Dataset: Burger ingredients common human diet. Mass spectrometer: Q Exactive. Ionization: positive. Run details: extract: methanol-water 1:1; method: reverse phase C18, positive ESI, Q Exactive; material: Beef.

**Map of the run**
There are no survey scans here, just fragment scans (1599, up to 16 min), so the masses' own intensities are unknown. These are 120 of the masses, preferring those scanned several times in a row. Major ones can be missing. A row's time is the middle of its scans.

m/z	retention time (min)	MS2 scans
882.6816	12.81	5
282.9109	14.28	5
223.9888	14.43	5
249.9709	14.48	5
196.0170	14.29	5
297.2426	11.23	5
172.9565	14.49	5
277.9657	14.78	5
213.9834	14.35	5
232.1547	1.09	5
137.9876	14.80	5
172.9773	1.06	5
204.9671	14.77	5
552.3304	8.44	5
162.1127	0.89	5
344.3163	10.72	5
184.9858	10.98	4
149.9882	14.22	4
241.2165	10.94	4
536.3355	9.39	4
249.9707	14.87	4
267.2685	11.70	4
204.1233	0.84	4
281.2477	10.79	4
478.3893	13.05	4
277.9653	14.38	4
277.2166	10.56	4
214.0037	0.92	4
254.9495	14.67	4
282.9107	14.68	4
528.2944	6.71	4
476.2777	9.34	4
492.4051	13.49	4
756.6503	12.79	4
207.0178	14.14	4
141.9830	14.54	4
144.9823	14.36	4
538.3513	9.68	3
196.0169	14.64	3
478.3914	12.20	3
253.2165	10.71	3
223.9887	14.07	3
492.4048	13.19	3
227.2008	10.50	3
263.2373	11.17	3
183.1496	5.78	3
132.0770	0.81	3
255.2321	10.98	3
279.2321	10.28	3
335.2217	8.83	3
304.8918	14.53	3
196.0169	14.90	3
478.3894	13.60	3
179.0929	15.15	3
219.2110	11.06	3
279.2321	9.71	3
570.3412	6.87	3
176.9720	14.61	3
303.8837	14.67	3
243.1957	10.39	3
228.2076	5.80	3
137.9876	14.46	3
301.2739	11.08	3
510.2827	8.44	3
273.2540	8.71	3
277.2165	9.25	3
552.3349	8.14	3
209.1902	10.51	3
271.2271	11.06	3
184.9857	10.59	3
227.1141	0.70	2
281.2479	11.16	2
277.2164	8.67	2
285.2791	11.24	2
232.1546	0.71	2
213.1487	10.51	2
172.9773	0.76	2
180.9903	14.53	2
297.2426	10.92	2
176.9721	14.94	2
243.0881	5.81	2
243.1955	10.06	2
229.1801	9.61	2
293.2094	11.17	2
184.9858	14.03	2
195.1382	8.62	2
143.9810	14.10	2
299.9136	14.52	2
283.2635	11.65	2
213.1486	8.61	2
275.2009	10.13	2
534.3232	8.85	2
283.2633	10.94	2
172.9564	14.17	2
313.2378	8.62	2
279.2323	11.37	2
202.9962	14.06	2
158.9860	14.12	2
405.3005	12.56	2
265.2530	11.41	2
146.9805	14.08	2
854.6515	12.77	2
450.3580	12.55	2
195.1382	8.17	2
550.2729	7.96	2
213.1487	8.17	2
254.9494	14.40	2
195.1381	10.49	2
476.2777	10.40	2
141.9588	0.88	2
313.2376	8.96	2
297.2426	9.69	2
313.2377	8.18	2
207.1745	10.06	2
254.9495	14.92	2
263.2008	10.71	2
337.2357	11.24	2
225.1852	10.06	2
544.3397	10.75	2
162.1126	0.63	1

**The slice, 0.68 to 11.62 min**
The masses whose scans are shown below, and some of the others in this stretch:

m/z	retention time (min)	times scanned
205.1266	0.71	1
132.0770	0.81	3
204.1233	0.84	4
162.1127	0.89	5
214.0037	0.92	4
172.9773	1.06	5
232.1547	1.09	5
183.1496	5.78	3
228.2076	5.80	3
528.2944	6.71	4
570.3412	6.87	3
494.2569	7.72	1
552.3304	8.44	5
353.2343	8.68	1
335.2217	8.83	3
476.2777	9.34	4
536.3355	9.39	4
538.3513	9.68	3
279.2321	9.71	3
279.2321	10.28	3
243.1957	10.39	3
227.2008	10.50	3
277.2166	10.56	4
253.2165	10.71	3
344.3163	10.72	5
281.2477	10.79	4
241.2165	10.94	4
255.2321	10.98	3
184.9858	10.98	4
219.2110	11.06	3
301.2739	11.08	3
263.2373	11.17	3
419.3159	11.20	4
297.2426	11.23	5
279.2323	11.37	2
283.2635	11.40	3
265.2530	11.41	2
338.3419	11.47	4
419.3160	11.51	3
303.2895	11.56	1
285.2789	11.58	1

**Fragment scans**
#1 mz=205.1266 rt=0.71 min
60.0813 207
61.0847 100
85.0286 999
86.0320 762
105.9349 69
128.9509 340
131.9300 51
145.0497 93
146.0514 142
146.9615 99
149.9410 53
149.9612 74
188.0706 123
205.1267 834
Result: Ion formula C9H18NO4+; adduct and structure open. The selected precursor is its M+1 isotope peak.

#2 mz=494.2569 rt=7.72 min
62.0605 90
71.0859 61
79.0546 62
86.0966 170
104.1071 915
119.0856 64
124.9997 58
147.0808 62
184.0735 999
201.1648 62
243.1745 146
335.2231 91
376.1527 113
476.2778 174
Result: Low-mass fragments fit 119.0856 C9H11+, 104.1071 C5H14NO+, 86.0966 C5H12N+, 79.0546 C6H7+, 71.0859 C5H11+, 62.0605 C2H8NO+. Possible markers: 104.1071 (choline). Tentative formulas, best first: C26H40NO6S+ 0.28. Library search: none.

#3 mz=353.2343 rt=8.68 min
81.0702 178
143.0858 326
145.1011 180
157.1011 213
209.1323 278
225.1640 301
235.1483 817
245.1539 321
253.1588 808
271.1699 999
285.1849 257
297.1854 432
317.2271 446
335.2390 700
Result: Low-mass fragments fit 145.1011 C11H13+, 143.0858 C11H11+, 81.0702 C6H9+. No formula scored well. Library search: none.

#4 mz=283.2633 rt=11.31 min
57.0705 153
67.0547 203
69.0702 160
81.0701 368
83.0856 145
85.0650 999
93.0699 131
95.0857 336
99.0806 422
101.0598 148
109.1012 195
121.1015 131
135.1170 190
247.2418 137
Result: Ion formula C18H35O2+; adduct and structure open. (p = 1.00).
Annotated peaks:
- 57.0705 C4H9+
- 67.0547 C5H7+
- 69.0702 C5H9+
- 81.0701 C6H9+
- 83.0856 C6H11+
- 85.0650 C5H9O+
- 93.0699 C7H9+
- 95.0857 C7H11+
- 99.0806 C6H11O+
- 101.0598 C5H9O2+
- 109.1012 C8H13+
- 121.1015 C9H13+
- 135.1170 C10H15+
- 247.2418 C18H31+ (2 H2O lost)

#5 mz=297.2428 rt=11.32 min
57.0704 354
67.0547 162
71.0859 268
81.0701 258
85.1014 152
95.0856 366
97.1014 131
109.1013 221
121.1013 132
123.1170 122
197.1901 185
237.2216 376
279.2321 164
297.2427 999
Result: Ion formula C18H33O3+; adduct and structure open. (p = 1.00).
Annotated peaks:
- 57.0704 C4H9+
- 67.0547 C5H7+
- 71.0859 C5H11+
- 81.0701 C6H9+
- 85.1014 C6H13+
- 95.0856 C7H11+
- 97.1014 C7H13+
- 109.1013 C8H13+
- 121.1013 C9H13+
- 123.1170 C9H15+
- 197.1901 C13H25O+
- 237.2216 C16H29O+ (C2H4O2 lost)
- 279.2321 C18H31O2+ (H2O lost)
- 297.2427 precursor

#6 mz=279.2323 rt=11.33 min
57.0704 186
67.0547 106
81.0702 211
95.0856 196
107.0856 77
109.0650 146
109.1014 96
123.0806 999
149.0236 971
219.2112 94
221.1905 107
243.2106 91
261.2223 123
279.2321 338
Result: Ion formula C18H31O2+; adduct and structure open. (p = 0.99).
Annotated peaks:
- 57.0704 C4H9+
- 67.0547 C5H7+
- 81.0702 C6H9+
- 95.0856 C7H11+
- 107.0856 C8H11+
- 109.0650 C7H9O+
- 109.1014 C8H13+
- 123.0806 C8H11O+
- 219.2112 C16H27+ (C2H4O2 lost)
- 221.1905 C15H25O+ (C3H6O lost)
- 243.2106 C18H27+ (2 H2O lost)
- 261.2223 C18H29O+ (H2O lost)
- 279.2321 precursor

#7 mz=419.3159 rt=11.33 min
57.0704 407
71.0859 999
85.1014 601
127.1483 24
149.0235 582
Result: The ion is best explained as C26H43O4+.
Annotated peaks:
- 57.0704 C4H9+
- 71.0859 C5H11+
- 85.1014 C6H13+
- 149.0235 C8H5O3+

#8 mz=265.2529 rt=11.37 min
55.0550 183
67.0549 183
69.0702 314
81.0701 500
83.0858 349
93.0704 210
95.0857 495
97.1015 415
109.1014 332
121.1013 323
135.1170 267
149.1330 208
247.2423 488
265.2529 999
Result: Ion formula C18H33O+; adduct and structure open. (p = 1.00).
Annotated peaks:
- 55.0550 C4H7+
- 67.0549 C5H7+
- 69.0702 C5H9+
- 81.0701 C6H9+
- 83.0858 C6H11+
- 93.0704 C7H9+
- 95.0857 C7H11+
- 97.1015 C7H13+
- 109.1014 C8H13+
- 121.1013 C9H13+
- 135.1170 C10H15+
- 149.1330 C11H17+
- 247.2423 C18H31+ (H2O lost)
- 265.2529 precursor

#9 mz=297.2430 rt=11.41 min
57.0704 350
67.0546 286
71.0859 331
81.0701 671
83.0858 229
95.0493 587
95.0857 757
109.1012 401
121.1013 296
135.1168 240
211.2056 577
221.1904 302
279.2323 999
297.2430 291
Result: Ion formula C18H33O3+; adduct and structure open. (p = 1.00).
Annotated peaks:
- 57.0704 C4H9+
- 67.0546 C5H7+
- 71.0859 C5H11+
- 81.0701 C6H9+
- 83.0858 C6H11+
- 95.0493 C6H7O+
- 95.0857 C7H11+
- 109.1012 C8H13+
- 121.1013 C9H13+
- 135.1168 C10H15+
- 211.2056 C14H27O+ (C4H6O2 lost)
- 221.1904 C15H25O+ (C3H8O2 lost)
- 279.2323 C18H31O2+ (H2O lost)
- 297.2430 precursor

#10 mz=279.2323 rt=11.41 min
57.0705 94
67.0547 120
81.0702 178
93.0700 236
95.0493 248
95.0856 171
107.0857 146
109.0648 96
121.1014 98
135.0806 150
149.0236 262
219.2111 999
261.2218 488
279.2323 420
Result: Ion formula C18H31O2+; adduct and structure open. (p = 1.00).
Annotated peaks:
- 57.0705 C4H9+
- 67.0547 C5H7+
- 81.0702 C6H9+
- 93.0700 C7H9+
- 95.0493 C6H7O+
- 95.0856 C7H11+
- 107.0857 C8H11+
- 109.0648 C7H9O+
- 121.1014 C9H13+
- 135.0806 C9H11O+
- 219.2111 C16H27+ (C2H4O2 lost)
- 261.2218 C18H29O+ (H2O lost)
- 279.2323 precursor

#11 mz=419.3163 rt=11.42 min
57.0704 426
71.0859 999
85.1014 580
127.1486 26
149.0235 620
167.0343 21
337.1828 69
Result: Formula only (level 4): ion C26H43O4+; adduct uncertain.
Annotated peaks:
- 57.0704 C4H9+
- 71.0859 C5H11+
- 85.1014 C6H13+
- 149.0235 C8H5O3+

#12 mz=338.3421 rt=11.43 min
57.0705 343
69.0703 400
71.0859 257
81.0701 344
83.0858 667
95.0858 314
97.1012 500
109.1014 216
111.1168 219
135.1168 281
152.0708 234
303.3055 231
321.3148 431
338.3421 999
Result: [M+H]+ of FA 22:1 amide, C22H43NO; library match, given at the level the spectrum supports. The chain is known only by its carbons and double bonds.
Annotated peaks:
- 57.0705 C4H9+
- 69.0703 C5H9+
- 71.0859 C5H11+
- 81.0701 C6H9+
- 83.0858 C6H11+
- 95.0858 C7H11+
- 97.1012 C7H13+
- 109.1014 C8H13+
- 111.1168 C8H15+
- 135.1168 C10H15+
- 303.3055 C22H39+ (H2O + NH3 lost)
- 321.3148 C22H41O+ (NH3 lost)
- 338.3421 precursor

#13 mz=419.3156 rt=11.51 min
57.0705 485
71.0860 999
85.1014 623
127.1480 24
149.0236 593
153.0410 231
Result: Formula only (level 4): ion C26H43O4+; adduct uncertain.
Annotated peaks:
- 57.0705 C4H9+
- 71.0860 C5H11+
- 85.1014 C6H13+
- 149.0236 C8H5O3+

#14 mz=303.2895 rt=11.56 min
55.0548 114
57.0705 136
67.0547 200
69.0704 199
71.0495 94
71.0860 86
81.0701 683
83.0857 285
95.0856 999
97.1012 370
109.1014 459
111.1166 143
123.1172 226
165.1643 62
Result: C18H39O3+; most likely C18H38O3 as [M+H]+. No structure assigned. (p = 0.98).
Candidates for C18H38O3 [M+H]+, with the chance of each:
- octadecane-1,4,18-triol, OCCCCCCCCCCCCCCC(O)CCCO 0.08
- octadecane-1,9,18-triol, OCCCCCCCCCC(O)CCCCCCCCO 0.03
- none of these 0.89
Annotated peaks:
- 55.0548 C4H7+
- 57.0705 C4H9+
- 67.0547 C5H7+
- 69.0704 C5H9+
- 71.0495 C4H7O+
- 71.0860 C5H11+
- 81.0701 C6H9+
- 83.0857 C6H11+
- 95.0856 C7H11+
- 97.1012 C7H13+
- 109.1014 C8H13+
- 111.1166 C8H15+
- 123.1172 C9H15+
- 165.1643 C12H21+

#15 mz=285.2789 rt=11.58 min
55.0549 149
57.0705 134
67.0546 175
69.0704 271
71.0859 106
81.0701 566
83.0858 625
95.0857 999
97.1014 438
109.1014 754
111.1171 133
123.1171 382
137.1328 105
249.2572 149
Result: Elutes with scan 14, and together they fit one molecule, C18H38O3, as [M+H]+ there and [M+H-H2O]+ here. So this ion is probably C18H37O2+.
Annotated peaks:
- 55.0549 C4H7+
- 57.0705 C4H9+
- 67.0546 C5H7+
- 69.0704 C5H9+
- 71.0859 C5H11+
- 81.0701 C6H9+
- 83.0858 C6H11+
- 95.0857 C7H11+
- 97.1014 C7H13+
- 109.1014 C8H13+
- 111.1171 C8H15+
- 123.1171 C9H15+
- 137.1328 C10H17+
- 249.2572 C18H33+ (2 H2O lost)

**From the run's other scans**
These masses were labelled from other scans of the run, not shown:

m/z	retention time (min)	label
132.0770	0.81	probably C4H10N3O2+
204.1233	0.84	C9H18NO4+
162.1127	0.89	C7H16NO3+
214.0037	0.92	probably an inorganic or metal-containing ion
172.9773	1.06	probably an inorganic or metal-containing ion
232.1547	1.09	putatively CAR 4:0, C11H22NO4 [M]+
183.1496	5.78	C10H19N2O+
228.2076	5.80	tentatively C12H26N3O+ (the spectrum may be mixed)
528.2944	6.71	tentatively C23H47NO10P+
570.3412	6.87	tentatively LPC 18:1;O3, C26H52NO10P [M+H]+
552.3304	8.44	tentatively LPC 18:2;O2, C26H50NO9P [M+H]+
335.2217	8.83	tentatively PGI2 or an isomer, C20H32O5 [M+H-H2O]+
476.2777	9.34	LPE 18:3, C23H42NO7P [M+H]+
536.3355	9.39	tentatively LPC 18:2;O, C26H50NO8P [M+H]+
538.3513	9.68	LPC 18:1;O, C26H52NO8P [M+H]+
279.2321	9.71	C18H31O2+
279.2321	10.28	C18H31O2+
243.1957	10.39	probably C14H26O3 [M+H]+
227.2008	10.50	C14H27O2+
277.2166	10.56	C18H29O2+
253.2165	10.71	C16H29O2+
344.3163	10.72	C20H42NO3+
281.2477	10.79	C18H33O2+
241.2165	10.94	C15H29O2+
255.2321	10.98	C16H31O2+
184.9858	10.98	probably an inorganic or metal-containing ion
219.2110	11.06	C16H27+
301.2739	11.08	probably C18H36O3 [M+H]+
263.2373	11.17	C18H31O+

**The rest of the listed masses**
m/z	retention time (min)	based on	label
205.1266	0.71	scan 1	perhaps an isotope peak of C9H18NO4+
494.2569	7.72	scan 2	unknown
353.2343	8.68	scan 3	unknown
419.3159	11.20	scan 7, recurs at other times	C26H43O4+ (perhaps background, or a peak's tail)
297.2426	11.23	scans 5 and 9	C18H33O3+
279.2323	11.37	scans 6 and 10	C18H31O2+
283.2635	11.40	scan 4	C18H35O2+
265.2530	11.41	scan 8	C18H33O+
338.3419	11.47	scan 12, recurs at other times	putatively FA 22:1 amide, C22H43NO [M+H]+, usually a lab contaminant (perhaps background, or a peak's tail)
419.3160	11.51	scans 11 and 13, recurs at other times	C26H43O4+ (perhaps background, or a peak's tail)
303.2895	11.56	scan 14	probably C18H38O3 [M+H]+
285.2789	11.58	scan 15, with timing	probably [M+H-H2O]+ of the molecule that gives 303.2895 (C18H38O3)

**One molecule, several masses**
- At 11.56 min, 2 masses probably come from one molecule, C18H38O3: 303.2895 [M+H]+ and 285.2789 [M+H-H2O]+.